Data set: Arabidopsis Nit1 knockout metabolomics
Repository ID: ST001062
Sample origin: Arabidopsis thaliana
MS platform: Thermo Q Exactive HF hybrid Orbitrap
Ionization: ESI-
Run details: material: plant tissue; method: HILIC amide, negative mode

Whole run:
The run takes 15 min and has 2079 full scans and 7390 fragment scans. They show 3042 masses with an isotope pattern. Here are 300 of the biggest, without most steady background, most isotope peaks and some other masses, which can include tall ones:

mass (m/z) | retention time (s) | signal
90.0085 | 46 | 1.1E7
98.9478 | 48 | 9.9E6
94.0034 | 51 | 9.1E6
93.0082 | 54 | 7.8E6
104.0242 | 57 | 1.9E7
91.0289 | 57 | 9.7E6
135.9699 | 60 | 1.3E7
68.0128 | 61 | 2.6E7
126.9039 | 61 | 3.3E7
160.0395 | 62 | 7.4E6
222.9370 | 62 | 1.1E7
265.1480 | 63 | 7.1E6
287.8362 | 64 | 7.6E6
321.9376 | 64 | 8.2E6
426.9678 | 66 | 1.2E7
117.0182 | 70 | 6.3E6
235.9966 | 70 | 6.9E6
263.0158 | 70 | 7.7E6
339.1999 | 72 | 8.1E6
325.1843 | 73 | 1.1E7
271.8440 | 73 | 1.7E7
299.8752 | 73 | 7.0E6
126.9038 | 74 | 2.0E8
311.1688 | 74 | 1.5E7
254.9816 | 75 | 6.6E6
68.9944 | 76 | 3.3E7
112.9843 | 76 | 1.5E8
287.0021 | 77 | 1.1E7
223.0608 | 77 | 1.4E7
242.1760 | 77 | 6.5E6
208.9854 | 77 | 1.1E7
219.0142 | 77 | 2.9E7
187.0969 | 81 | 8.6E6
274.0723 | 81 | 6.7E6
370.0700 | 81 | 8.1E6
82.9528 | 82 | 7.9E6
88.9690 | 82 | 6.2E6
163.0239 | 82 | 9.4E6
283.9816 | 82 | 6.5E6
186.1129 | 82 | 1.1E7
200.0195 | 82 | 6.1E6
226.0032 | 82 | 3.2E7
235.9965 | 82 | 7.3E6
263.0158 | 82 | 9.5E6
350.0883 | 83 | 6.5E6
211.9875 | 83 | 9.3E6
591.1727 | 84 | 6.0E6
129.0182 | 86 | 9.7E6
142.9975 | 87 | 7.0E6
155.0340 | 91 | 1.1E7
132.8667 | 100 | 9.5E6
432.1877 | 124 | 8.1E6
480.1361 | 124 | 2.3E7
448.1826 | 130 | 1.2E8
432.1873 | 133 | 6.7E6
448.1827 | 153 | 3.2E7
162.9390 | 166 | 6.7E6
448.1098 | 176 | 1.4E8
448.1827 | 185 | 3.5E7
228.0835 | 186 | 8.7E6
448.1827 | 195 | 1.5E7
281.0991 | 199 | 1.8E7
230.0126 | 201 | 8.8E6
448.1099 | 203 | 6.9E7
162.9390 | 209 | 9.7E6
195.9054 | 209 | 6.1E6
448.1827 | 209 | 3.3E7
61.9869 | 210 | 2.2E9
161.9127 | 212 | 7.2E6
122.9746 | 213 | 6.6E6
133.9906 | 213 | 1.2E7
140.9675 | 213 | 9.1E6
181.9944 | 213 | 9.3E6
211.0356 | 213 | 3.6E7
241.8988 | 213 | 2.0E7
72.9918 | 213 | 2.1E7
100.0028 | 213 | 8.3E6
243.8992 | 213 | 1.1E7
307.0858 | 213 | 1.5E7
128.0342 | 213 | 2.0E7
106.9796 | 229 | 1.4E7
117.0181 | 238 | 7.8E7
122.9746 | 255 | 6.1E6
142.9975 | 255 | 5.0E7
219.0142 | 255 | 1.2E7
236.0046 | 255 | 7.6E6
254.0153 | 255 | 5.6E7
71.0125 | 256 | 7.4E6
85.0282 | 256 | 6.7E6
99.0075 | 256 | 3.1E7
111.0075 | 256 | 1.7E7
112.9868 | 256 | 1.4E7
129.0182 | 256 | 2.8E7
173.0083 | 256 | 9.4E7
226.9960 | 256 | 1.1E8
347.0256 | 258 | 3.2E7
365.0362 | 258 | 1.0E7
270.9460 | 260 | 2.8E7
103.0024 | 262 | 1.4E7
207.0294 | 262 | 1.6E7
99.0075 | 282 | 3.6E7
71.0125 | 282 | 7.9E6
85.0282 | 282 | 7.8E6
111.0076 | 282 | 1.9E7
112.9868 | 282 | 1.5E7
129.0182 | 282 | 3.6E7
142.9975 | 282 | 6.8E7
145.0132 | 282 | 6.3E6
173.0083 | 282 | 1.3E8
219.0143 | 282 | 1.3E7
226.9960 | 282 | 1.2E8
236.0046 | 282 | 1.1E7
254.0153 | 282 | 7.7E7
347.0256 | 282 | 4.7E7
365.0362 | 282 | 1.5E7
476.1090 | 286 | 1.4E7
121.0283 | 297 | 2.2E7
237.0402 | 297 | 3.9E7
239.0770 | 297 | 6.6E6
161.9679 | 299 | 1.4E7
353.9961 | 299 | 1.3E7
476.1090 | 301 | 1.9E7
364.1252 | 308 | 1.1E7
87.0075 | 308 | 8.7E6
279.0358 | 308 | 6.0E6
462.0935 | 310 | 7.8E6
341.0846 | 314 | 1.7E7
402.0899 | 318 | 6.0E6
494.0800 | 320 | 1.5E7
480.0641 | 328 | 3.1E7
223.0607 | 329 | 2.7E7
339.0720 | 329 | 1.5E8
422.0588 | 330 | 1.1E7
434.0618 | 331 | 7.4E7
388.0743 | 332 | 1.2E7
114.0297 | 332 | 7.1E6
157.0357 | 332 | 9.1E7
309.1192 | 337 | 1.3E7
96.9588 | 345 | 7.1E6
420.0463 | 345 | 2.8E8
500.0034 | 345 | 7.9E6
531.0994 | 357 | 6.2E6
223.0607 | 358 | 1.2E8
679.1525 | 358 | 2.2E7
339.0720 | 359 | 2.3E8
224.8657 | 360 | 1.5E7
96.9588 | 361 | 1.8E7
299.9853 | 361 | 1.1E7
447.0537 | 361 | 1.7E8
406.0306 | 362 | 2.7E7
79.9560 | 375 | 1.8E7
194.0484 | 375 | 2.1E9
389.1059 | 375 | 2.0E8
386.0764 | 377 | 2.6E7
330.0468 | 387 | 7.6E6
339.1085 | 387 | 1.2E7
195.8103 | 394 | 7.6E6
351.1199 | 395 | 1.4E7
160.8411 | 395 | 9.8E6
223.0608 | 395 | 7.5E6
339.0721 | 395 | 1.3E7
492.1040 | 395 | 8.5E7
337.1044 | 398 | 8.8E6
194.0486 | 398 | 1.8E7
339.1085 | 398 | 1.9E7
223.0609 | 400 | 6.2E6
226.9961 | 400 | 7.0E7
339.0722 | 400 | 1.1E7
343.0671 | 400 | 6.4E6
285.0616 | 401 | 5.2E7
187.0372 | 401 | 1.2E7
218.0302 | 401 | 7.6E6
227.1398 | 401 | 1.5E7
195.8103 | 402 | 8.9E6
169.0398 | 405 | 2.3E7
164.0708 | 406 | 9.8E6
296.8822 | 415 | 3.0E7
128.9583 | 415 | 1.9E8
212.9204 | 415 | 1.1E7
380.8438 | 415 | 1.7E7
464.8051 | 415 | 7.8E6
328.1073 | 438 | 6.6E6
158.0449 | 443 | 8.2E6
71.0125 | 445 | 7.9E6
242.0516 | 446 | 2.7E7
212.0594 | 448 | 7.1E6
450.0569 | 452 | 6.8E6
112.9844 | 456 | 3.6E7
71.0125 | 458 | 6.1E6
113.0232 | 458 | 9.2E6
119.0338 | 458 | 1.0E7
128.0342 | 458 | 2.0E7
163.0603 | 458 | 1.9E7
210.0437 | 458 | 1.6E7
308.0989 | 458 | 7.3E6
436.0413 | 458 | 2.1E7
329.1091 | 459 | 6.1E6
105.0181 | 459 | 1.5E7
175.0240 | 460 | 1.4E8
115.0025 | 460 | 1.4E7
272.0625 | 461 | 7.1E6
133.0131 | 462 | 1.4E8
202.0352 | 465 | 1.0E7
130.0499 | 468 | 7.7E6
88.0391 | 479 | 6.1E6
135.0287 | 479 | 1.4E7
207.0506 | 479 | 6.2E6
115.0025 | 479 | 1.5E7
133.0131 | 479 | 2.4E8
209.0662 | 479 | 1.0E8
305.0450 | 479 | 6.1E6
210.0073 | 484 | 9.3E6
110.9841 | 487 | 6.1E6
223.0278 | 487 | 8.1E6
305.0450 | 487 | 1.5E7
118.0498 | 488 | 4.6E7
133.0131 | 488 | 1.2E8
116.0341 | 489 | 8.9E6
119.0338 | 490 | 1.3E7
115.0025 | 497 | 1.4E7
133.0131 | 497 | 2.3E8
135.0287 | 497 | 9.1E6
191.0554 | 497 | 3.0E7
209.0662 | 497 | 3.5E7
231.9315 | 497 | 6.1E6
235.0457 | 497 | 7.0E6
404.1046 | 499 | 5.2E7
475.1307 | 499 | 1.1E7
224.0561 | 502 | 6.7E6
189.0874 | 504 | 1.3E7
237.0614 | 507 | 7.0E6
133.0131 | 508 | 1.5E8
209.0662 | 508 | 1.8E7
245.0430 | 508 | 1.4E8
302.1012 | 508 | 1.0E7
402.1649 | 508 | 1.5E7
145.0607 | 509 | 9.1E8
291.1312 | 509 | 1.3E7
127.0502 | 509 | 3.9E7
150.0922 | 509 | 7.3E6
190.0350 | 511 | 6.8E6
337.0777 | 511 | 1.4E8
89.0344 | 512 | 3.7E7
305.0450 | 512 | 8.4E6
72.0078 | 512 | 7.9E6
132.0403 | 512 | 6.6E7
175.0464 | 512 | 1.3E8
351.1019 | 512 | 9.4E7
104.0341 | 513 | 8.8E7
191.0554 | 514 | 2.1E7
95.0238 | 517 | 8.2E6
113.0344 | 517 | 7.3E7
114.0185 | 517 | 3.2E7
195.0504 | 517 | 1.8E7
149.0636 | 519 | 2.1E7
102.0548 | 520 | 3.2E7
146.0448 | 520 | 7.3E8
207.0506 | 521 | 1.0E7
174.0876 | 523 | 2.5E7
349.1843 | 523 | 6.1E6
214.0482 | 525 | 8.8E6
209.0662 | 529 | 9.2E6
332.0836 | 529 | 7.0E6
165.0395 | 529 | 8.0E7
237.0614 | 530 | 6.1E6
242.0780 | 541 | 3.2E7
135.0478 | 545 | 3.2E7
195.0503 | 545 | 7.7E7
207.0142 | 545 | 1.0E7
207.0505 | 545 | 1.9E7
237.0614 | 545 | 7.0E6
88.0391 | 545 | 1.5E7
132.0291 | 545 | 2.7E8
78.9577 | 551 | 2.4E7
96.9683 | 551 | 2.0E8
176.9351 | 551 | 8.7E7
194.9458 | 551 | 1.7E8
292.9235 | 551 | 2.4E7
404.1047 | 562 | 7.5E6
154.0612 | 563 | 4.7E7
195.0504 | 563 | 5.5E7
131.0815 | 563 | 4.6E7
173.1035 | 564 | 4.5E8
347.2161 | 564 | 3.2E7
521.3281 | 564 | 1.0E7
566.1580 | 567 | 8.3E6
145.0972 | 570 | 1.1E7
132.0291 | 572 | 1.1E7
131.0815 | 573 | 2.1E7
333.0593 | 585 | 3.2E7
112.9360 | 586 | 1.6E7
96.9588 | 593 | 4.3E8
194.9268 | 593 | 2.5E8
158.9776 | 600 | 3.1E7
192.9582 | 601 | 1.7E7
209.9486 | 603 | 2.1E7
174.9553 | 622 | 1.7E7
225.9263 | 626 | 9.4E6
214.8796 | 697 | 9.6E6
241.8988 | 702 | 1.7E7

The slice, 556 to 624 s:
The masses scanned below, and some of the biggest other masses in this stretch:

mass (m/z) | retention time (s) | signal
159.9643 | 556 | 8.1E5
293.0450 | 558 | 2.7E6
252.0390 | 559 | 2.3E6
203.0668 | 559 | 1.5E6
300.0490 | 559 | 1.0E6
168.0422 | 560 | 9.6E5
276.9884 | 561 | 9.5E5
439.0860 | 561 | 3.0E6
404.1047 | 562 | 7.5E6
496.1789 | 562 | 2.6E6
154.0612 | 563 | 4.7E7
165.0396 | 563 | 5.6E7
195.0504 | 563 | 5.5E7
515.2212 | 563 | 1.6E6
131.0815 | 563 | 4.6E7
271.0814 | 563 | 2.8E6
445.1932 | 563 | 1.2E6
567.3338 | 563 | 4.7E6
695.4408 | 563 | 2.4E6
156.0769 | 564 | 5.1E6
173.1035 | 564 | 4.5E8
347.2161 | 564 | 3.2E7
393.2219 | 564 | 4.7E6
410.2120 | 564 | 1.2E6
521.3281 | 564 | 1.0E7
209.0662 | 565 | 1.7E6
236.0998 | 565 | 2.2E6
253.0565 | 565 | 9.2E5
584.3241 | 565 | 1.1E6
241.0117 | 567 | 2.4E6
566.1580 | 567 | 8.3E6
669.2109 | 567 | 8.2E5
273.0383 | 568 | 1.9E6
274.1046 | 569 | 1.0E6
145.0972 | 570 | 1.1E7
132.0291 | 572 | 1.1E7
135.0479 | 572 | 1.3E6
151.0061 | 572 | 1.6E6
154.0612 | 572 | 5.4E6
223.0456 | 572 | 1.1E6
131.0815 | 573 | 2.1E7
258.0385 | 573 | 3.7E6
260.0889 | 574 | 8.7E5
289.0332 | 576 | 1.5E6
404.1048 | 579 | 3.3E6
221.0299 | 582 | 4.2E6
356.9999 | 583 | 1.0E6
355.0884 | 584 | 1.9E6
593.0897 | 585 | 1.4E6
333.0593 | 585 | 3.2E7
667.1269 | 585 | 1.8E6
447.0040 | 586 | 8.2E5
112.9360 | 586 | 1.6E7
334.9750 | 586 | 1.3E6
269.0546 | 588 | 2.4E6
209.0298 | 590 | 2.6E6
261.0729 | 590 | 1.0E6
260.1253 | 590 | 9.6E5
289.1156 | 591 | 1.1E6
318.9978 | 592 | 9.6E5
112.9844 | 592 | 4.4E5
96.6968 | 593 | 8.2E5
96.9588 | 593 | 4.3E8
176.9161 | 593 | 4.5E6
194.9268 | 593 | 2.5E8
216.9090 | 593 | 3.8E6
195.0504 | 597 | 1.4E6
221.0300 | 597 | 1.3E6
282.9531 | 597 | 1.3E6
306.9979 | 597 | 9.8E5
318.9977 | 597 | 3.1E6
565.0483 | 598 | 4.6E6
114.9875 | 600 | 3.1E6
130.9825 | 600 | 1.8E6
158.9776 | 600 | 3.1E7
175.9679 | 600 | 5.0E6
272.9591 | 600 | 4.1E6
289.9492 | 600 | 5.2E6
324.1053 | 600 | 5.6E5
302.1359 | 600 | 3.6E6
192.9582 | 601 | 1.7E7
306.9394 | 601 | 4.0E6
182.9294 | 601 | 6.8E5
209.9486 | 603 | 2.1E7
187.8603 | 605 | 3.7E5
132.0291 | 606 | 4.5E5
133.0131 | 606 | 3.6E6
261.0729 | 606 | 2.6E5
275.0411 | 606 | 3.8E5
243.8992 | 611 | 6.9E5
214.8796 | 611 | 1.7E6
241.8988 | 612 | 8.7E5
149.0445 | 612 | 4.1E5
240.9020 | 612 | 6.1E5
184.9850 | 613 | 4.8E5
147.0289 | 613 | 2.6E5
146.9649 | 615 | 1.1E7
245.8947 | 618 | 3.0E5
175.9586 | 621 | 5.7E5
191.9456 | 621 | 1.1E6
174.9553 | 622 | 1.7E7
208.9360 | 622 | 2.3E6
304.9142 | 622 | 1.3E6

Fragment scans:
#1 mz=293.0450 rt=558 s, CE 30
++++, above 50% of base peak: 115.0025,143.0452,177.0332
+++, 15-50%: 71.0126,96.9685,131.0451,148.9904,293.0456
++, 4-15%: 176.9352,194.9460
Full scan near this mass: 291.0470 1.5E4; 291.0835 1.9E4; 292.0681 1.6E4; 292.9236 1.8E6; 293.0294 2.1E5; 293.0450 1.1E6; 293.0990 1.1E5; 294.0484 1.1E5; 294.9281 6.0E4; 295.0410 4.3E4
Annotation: Composition C9H13N2O7S-; not identified further. Class: Carboxylic acids and derivatives.
Peaks:
71.0126: C3H3O2-
115.0025: C4H3O4-
131.0451: C4H7N2O3-
143.0452: C5H7N2O3-
148.9904: C4H5O4S-
177.0332: C5H9N2O3S-
293.0456: C9H13N2O7S- (precursor)

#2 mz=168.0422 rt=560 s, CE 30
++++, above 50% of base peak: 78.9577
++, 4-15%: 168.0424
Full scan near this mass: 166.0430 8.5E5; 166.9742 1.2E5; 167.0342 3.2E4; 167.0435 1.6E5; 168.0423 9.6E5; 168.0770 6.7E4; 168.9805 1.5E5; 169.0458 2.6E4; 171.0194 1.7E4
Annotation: C4H11NO4P-; most likely C4H12NO4P as [M-H]-. No structure assigned.
Peaks:
78.9577: O3P-
168.0424: C4H11NO4P- (precursor)
Ranked candidates for C4H12NO4P [M-H]-:
0.41 Demanyl phosphate, CN(C)CCOP(=O)(O)O
0.06 (2-amino-2-methylpropyl) dihydrogen phosphate, CC(C)(N)COP(=O)(O)O
0.53 none of these

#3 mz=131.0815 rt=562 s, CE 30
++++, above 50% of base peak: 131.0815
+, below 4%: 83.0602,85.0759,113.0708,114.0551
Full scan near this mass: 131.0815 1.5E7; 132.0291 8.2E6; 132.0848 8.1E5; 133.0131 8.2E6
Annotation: Composition C5H11N2O2-; not identified further. Class: Carboxylic acids and derivatives.
Peaks:
83.0602: C4H7N2-
85.0759: C4H9N2-
113.0708: C5H9N2O-
114.0551: C5H8NO2-
131.0815: C5H11N2O2- (precursor)

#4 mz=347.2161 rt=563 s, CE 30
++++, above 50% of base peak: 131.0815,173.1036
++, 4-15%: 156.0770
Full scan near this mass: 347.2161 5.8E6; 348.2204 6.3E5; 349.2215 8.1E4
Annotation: Composition C12H27N8O4-; not identified further. Class: Carboxylic acids and derivatives.
Peaks:
131.0815: C5H11N2O2-
156.0770: C6H10N3O2-
173.1036: C6H13N4O2-

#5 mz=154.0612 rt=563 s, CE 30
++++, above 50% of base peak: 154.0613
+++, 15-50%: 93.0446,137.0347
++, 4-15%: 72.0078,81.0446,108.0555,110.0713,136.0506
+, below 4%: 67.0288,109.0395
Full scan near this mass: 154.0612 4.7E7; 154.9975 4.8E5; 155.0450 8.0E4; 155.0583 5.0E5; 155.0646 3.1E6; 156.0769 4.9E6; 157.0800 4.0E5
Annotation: Level 2: histidine | C6H9N3O2 | [M-H]- | NC(Cc1c[nH]cn1)C(=O)O No standard was run, so an isomer is possible.
Peaks:
67.0288: C3H3N2-
72.0078: C2H2NO2-
81.0446: C4H5N2-
93.0446: C5H5N2-
108.0555: C5H6N3-
109.0395: C5H5N2O-
110.0713: C5H8N3-
136.0506: C6H6N3O-
137.0347: C6H5N2O2-
154.0613: C6H8N3O2- (precursor)

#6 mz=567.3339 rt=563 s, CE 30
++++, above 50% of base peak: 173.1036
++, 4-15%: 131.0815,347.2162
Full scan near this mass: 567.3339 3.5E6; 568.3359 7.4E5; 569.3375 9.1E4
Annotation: Unassigned.

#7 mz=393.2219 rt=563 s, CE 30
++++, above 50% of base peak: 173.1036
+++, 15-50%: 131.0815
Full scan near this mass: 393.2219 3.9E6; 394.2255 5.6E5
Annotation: Appears at about the same time as scan 4, and together they fit one molecule, C12H28N8O4, as [M-H]- there and [M+HCOO]- here. That would make the ion C13H29N8O6-.
Peaks:
131.0815: C5H11N2O2-
173.1036: C6H13N4O2-

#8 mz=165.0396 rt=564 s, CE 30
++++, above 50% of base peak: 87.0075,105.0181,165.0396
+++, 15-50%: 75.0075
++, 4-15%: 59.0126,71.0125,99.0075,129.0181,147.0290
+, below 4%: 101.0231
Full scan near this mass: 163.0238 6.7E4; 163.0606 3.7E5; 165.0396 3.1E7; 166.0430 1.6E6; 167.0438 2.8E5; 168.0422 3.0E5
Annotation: Composition C5H9O6-; not identified further. Class: Organooxygen compounds.
Peaks:
59.0126: C2H3O2-
71.0125: C3H3O2-
75.0075: C2H3O3-
87.0075: C3H3O3-
99.0075: C4H3O3-
101.0231: C4H5O3-
105.0181: C3H5O4-
129.0181: C5H5O4-
147.0290: C5H7O5-
165.0396: C5H9O6- (precursor)

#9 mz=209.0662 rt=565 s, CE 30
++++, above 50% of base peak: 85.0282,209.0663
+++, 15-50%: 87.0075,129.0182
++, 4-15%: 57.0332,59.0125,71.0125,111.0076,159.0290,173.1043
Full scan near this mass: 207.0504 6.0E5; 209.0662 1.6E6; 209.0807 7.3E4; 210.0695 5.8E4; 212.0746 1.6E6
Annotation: Composition C7H13O7-; not identified further.
Peaks:
57.0332: C3H5O-
59.0125: C2H3O2-
71.0125: C3H3O2-
85.0282: C4H5O2-
87.0075: C3H3O3-
111.0076: C5H3O3-
129.0182: C5H5O4-
159.0290: C6H7O5-
209.0663: C7H13O7- (precursor)

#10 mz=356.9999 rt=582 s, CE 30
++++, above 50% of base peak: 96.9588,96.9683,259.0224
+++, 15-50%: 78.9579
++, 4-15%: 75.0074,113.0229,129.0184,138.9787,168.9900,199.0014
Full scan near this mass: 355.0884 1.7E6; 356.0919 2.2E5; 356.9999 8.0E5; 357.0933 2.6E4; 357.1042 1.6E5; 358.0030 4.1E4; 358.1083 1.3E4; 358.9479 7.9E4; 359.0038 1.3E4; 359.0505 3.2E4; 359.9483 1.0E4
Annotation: Composition C6H15O13P2-; not identified further.

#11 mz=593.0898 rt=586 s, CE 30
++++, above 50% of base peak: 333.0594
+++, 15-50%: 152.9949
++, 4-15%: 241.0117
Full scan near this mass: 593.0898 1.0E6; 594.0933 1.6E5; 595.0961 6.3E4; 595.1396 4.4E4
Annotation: Ranked ion formulas (unconfirmed): C22H26O17P-, score 0.46; C29H22O12P-, score 0.18.

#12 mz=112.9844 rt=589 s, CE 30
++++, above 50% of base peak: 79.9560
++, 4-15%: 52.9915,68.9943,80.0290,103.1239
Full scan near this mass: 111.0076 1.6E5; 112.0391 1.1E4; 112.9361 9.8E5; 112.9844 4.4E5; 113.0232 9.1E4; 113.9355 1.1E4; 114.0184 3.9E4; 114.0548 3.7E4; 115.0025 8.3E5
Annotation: Composition C2F3O2-; not identified further. A better scan would help confirm this. The spectrum may be mixed.

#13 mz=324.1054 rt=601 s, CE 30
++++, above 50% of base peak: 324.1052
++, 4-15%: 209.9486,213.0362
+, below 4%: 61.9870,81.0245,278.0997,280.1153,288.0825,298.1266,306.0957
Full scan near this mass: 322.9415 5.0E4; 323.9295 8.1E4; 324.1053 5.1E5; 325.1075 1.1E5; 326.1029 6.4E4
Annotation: Mass differences fit CO2 to 280.1153, CH2O2 to 278.0997.

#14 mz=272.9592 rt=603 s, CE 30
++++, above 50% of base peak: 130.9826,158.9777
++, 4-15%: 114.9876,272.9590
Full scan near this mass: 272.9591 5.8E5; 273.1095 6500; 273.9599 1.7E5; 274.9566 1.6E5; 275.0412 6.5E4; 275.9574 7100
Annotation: Likely inorganic or metal-containing ion.

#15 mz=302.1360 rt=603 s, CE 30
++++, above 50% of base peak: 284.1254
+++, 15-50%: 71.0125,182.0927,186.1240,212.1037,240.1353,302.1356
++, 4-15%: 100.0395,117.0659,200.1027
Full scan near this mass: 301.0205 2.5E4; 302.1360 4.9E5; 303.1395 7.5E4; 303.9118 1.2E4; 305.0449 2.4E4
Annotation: Tentative composition C12H20N3O6-.
Peaks:
71.0125: C3H3O2-
100.0395: C4H6NO2-
117.0659: C4H9N2O2-
182.0927: C8H12N3O2-
186.1240: C8H16N3O2-
200.1027: C8H14N3O3-
240.1353: C11H18N3O3-
302.1356: C12H20N3O6- (precursor)

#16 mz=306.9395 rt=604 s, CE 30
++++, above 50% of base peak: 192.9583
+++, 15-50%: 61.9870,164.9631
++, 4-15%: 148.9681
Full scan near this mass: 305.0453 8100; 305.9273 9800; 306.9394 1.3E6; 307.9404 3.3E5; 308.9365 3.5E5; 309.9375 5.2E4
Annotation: Likely inorganic or metal-containing ion.

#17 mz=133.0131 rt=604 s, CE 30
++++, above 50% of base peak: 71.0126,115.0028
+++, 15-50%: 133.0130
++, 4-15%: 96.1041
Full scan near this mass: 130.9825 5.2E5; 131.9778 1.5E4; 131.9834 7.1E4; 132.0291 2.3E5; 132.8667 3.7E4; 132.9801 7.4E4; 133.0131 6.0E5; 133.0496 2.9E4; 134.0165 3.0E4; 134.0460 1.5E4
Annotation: Tentative composition C4H5O5-.
Peaks:
71.0126: C3H3O2-
115.0028: C4H3O4-
133.0130: C4H5O5- (precursor)

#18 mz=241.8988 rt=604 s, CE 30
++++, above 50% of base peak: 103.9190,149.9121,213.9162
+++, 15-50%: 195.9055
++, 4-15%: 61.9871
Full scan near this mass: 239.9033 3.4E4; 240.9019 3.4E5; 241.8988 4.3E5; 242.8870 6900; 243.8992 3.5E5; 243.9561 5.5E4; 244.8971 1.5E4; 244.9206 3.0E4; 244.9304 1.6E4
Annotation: Likely inorganic or metal-containing ion.

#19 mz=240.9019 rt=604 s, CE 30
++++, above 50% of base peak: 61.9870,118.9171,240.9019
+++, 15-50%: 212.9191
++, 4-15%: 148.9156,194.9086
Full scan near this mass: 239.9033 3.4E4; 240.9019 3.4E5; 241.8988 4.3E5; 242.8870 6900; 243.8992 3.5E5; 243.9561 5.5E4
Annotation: Likely inorganic or metal-containing ion.

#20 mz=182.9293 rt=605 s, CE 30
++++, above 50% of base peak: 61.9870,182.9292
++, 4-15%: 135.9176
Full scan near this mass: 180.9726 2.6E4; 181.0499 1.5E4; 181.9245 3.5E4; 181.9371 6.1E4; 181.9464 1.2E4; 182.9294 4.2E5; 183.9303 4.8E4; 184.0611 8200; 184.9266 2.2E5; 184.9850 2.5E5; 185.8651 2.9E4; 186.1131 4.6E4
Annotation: Likely inorganic or metal-containing ion. A better scan would help confirm this.

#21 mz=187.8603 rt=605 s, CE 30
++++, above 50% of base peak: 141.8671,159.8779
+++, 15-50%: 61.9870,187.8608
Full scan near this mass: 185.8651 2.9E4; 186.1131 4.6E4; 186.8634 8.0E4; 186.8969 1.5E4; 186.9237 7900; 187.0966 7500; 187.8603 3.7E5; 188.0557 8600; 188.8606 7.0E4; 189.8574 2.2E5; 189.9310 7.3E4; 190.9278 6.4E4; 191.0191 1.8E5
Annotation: Likely inorganic or metal-containing ion.

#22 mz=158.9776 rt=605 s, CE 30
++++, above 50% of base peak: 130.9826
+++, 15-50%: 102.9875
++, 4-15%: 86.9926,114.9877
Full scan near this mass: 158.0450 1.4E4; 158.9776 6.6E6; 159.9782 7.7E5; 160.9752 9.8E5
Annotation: Likely magnesium adduct ion: MgC3H3O6-.

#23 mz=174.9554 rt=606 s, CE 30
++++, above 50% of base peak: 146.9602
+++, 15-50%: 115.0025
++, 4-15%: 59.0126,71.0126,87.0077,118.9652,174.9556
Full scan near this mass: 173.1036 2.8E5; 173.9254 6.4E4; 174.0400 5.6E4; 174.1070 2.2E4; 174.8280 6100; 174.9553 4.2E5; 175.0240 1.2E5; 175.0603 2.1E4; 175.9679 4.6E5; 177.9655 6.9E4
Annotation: Likely inorganic or metal-containing ion.

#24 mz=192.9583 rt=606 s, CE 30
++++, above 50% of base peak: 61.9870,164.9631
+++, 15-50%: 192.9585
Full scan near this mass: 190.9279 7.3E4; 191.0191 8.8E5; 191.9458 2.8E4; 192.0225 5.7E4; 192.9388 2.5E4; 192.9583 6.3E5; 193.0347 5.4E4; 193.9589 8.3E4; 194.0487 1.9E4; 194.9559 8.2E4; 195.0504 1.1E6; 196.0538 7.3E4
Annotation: Likely inorganic or metal-containing ion. A better scan would help confirm this.

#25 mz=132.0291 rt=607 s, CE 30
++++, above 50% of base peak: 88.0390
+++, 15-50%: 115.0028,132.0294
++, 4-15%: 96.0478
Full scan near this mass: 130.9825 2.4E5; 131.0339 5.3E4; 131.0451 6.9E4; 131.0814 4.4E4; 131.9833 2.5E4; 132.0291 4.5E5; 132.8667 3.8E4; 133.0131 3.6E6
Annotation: C4H6NO4-; most likely C4H7NO4 as [M-H]-. No structure assigned.
Peaks:
88.0390: C3H6NO2-
115.0028: C4H3O4-
132.0294: C4H6NO4- (precursor)
Ranked candidates for C4H7NO4 [M-H]-:
0.47 Aspartic acid, NC(CC(=O)O)C(=O)O
0.08 Iminodiacetic acid, O=C(O)CNCC(=O)O
0.45 none of these

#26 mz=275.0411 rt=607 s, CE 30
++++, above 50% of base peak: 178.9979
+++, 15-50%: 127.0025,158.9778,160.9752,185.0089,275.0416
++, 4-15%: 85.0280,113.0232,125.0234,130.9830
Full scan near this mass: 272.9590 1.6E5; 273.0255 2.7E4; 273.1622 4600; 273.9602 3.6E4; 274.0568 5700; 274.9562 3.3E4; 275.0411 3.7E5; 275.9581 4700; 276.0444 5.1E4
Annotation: Tentative composition C10H11O9-.
Peaks:
85.0280: C4H5O2-
113.0232: C5H5O3-
125.0234: C6H5O3-
127.0025: C5H3O4-
185.0089: C7H5O6-

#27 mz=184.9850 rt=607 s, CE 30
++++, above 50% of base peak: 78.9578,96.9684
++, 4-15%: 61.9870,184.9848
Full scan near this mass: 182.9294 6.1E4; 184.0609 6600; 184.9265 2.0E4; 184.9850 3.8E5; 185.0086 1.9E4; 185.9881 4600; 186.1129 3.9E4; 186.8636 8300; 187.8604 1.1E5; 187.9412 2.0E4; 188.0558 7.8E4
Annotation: Tentatively 3-phosphoglyceric acid, O=C(O)C(O)COP(=O)(O)O (C3H7O7P, [M-H]-).
Peaks:
78.9578: O3P-
96.9684: H2O4P-
184.9848: C3H6O7P- (precursor)
Ranked candidates for C3H7O7P [M-H]-:
0.51 3-phosphoglyceric acid, O=C(O)C(O)COP(=O)(O)O
0.18 2-phosphoglyceric acid, O=C(O)C(CO)OP(=O)(O)O
0.09 phosphono 2,3-dihydroxypropanoate, O=C(OP(=O)(O)O)C(O)CO
0.22 none of these

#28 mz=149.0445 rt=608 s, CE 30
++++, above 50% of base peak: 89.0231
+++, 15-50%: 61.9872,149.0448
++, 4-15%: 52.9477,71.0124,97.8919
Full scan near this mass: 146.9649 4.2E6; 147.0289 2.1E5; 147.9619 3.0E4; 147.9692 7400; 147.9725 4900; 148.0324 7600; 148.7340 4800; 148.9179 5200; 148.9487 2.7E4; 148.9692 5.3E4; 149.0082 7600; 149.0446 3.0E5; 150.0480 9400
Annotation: Tentative composition C5H9O5-.
Peaks:
71.0124: C3H3O2-
89.0231: C3H5O3-
149.0448: C5H9O5- (precursor)

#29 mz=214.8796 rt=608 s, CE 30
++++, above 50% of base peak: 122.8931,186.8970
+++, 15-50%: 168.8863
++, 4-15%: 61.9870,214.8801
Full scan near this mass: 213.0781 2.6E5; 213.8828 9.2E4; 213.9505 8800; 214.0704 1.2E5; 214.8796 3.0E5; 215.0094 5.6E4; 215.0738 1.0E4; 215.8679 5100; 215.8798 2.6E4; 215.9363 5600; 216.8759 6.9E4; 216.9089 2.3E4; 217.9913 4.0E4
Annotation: Likely inorganic or metal-containing ion.

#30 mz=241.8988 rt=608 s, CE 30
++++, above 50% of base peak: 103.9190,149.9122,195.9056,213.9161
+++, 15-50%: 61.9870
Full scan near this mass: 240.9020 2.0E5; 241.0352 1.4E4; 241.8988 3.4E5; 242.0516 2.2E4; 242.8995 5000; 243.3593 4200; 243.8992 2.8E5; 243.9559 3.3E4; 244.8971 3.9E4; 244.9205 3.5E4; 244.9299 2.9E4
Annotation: Likely inorganic or metal-containing ion.

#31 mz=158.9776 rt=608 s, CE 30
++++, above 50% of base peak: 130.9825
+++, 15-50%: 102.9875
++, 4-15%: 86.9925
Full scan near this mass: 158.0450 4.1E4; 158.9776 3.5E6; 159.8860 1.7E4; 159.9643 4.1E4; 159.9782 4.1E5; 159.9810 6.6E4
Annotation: Likely magnesium adduct ion: MgC3H3O6-.

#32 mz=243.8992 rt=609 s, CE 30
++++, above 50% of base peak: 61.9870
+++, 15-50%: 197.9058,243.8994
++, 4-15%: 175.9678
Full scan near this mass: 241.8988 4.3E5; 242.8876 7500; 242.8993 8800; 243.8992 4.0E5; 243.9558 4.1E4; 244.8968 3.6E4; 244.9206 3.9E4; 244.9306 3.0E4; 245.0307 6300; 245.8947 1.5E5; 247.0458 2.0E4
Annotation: Likely inorganic or metal-containing ion. A better scan would help confirm this.

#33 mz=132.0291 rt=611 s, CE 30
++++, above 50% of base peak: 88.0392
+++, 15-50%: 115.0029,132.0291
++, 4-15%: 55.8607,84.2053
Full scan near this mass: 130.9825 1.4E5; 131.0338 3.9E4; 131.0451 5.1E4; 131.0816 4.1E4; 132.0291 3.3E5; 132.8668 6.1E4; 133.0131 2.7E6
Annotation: Aspartic acid, NC(CC(=O)O)C(=O)O; C4H7NO4, [M-H]-. No standard was run. Class: Carboxylic acids and derivatives.
Peaks:
88.0392: C3H6NO2-
115.0029: C4H3O4-
132.0291: C4H6NO4- (precursor)
Ranked candidates for C4H7NO4 [M-H]-:
0.96 Aspartic acid, NC(CC(=O)O)C(=O)O
0.04 none of these

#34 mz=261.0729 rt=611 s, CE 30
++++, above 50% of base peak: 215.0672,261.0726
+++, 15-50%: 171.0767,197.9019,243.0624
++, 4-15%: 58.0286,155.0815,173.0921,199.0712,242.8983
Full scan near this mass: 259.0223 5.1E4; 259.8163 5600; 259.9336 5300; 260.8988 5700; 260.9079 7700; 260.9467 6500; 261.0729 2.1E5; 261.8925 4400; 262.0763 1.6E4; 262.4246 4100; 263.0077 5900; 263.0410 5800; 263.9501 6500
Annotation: Composition C9H13N2O7-; not identified further. A better scan would help confirm this.
Peaks:
58.0286: C2H4NO-
155.0815: C7H11N2O2-
171.0767: C7H11N2O3-
173.0921: C7H13N2O3-
199.0712: C8H11N2O4-
215.0672: C8H11N2O5-
261.0726: C9H13N2O7- (precursor)

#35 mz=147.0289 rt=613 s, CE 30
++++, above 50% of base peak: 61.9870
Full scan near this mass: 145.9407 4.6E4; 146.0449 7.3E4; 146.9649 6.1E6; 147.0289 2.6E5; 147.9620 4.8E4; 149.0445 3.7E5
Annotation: Composition C5H7O5-; not identified further. A better scan would help confirm this. Some main peaks are unassigned, so the spectrum may be mixed. The spectrum may be mixed.

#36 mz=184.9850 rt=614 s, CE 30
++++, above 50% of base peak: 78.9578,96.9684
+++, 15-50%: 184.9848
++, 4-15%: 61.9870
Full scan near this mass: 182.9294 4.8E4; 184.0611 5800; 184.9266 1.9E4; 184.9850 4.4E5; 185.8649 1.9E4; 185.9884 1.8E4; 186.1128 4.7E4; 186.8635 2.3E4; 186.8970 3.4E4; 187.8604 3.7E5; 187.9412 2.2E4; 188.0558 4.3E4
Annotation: Tentatively 3-phosphoglyceric acid, O=C(O)C(O)COP(=O)(O)O (C3H7O7P, [M-H]-).
Peaks:
78.9578: O3P-
96.9684: H2O4P-
184.9848: C3H6O7P- (precursor)
Ranked candidates for C3H7O7P [M-H]-:
0.51 3-phosphoglyceric acid, O=C(O)C(O)COP(=O)(O)O
0.18 2-phosphoglyceric acid, O=C(O)C(CO)OP(=O)(O)O
0.09 phosphono 2,3-dihydroxypropanoate, O=C(OP(=O)(O)O)C(O)CO
0.22 none of these

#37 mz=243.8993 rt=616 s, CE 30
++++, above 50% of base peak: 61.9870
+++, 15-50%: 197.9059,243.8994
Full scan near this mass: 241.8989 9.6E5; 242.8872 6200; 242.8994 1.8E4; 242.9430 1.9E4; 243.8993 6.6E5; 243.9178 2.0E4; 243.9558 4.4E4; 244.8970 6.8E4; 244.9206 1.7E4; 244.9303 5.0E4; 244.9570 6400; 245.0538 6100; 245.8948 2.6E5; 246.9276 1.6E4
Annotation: Likely inorganic or metal-containing ion. A better scan would help confirm this.

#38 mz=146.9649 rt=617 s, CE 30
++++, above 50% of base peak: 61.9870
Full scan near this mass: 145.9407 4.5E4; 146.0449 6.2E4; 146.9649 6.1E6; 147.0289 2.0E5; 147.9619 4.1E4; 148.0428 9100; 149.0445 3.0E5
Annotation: Likely inorganic or metal-containing ion. A better scan would help confirm this.

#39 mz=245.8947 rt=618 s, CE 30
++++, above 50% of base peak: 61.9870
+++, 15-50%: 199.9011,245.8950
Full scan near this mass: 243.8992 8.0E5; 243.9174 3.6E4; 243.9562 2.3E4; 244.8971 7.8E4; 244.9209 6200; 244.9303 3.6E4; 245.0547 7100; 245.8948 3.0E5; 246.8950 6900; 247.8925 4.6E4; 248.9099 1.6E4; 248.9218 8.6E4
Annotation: Likely inorganic or metal-containing ion. A better scan would help confirm this.

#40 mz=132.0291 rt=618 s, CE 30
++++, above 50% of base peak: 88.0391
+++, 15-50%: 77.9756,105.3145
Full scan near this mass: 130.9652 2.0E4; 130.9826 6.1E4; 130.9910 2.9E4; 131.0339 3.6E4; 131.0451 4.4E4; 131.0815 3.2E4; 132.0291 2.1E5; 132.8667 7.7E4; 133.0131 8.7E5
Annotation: C4H6NO4-; most likely C4H7NO4 as [M-H]-. No structure assigned. A better scan would help confirm this.
Peaks:
88.0391: C3H6NO2-
Ranked candidates for C4H7NO4 [M-H]-:
0.38 Aspartic acid, NC(CC(=O)O)C(=O)O
0.07 Iminodiacetic acid, O=C(O)CNCC(=O)O
0.55 none of these

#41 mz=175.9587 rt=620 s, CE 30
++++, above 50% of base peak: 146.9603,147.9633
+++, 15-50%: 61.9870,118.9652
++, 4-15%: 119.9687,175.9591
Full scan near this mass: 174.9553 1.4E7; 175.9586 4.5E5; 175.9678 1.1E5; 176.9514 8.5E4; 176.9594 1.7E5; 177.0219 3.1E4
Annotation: Likely inorganic or metal-containing ion.

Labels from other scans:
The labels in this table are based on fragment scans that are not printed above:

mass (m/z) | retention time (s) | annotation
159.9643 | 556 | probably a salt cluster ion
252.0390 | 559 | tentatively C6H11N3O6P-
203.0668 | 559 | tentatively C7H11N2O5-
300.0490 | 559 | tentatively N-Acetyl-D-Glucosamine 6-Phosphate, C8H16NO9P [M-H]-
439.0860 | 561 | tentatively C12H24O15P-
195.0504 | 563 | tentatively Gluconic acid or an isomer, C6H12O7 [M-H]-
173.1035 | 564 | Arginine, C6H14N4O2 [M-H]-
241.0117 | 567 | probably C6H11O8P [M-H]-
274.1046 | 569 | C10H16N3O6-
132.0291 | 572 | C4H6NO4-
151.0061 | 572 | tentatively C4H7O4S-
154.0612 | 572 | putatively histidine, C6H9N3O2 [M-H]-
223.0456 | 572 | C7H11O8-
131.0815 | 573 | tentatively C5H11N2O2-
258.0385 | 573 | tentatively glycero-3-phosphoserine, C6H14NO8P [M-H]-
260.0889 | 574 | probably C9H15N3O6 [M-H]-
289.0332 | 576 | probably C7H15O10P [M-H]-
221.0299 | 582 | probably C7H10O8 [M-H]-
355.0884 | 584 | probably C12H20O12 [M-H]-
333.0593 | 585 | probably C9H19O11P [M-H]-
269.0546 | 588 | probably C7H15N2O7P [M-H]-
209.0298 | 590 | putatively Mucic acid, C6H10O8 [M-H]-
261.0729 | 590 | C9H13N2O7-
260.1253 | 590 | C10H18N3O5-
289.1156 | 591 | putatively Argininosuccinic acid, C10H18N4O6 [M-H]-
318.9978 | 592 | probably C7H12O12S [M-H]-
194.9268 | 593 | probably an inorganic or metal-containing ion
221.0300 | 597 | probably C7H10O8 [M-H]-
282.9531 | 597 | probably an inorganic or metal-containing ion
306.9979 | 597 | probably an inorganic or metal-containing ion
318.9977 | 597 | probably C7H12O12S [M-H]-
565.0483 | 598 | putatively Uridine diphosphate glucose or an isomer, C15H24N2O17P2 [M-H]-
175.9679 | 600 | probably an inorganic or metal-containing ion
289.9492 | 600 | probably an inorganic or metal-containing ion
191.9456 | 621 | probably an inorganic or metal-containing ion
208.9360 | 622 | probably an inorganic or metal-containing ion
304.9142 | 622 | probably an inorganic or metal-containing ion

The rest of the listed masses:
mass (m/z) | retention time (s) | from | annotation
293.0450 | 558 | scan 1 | C9H13N2O7S-
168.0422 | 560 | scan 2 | probably C4H12NO4P [M-H]-
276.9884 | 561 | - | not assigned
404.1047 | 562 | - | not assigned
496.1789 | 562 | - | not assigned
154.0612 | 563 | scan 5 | putatively histidine, C6H9N3O2 [M-H]-
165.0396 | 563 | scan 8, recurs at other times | C5H9O6- (perhaps background, or a peak's tail)
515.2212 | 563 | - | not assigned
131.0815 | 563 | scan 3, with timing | C5H11N2O2-, probably an in-source fragment of the molecule that gives 347.2161 (C12H28N8O4)
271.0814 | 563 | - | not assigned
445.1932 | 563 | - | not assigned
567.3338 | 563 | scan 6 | not assigned
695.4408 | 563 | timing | probably [2M-H]- of the molecule that gives 347.2161 (C12H28N8O4)
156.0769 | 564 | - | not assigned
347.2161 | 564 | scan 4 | C12H27N8O4-, which with 393.2219, 410.2120, 695.4408 and 131.0815 fits [M-H]- of C12H28N8O4
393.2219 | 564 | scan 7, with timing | probably [M+HCOO]- of the molecule that gives 347.2161 (C12H28N8O4)
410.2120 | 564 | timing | probably [M+NO3]- of the molecule that gives 347.2161 (C12H28N8O4)
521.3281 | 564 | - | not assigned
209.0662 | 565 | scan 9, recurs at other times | C7H13O7- (perhaps background, or a peak's tail)
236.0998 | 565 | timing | probably [M+NO3]- of the molecule that gives 173.1035 (Arginine)
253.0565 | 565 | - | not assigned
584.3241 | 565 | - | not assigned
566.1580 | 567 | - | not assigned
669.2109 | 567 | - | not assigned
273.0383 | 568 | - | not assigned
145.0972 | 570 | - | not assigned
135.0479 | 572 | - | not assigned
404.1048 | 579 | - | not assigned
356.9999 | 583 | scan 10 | probably C6H15O13P2-
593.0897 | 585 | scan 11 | not assigned
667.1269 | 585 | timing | probably [2M-H]- of the molecule that gives 333.0593 (C9H19O11P)
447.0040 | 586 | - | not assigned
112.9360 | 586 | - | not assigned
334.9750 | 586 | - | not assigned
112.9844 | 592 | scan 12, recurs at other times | probably C2F3O2- (the spectrum may be mixed) (perhaps background, or a peak's tail)
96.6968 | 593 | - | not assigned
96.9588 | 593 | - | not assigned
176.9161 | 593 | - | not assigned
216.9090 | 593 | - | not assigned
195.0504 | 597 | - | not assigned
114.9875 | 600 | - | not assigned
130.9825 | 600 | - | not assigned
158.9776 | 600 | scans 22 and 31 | probably a magnesium adduct ion
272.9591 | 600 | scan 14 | probably an inorganic or metal-containing ion
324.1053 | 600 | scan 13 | not assigned
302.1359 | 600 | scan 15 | tentatively C12H20N3O6-
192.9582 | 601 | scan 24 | probably an inorganic or metal-containing ion
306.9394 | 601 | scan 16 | probably an inorganic or metal-containing ion
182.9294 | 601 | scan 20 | probably an inorganic or metal-containing ion
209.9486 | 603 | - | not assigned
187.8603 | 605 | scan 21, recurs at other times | probably an inorganic or metal-containing ion (perhaps background, or a peak's tail)
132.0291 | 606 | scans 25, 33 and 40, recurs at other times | Aspartic acid, C4H7NO4 [M-H]- (perhaps background, or a peak's tail)
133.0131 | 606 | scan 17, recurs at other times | tentatively C4H5O5- (perhaps background, or a peak's tail)
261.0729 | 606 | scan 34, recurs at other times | probably C9H13N2O7- (perhaps background, or a peak's tail)
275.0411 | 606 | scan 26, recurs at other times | tentatively C10H11O9- (perhaps background, or a peak's tail)
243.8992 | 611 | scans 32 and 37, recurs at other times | probably an inorganic or metal-containing ion (perhaps background, or a peak's tail)
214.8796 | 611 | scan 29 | probably an inorganic or metal-containing ion
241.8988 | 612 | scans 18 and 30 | probably an inorganic or metal-containing ion
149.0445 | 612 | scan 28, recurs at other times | tentatively C5H9O5- (perhaps background, or a peak's tail)
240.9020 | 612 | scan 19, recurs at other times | probably an inorganic or metal-containing ion (perhaps background, or a peak's tail)
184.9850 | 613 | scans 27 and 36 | tentatively 3-phosphoglyceric acid, C3H7O7P [M-H]-
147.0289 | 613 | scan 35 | probably C5H7O5- (the spectrum may be mixed)
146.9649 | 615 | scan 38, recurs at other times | probably an inorganic or metal-containing ion (perhaps background, or a peak's tail)
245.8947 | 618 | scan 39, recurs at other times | probably an inorganic or metal-containing ion (perhaps background, or a peak's tail)
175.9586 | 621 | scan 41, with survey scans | probably an isotope peak of 174.9553
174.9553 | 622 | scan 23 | probably an inorganic or metal-containing ion

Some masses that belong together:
- At 564 s, 2 masses probably come from one molecule, Arginine (C6H14N4O2): 173.1035 [M-H]- and 236.0998 [M+NO3]-.
- At 564 s, 5 masses probably come from one molecule, C12H28N8O4: 347.2161 [M-H]-, 393.2219 [M+HCOO]-, 410.2120 [M+NO3]-, 695.4408 [2M-H]- and 131.0815 fragment.
- At 585 s, 2 masses probably come from one molecule, C9H19O11P: 333.0593 [M-H]- and 667.1269 [2M-H]-.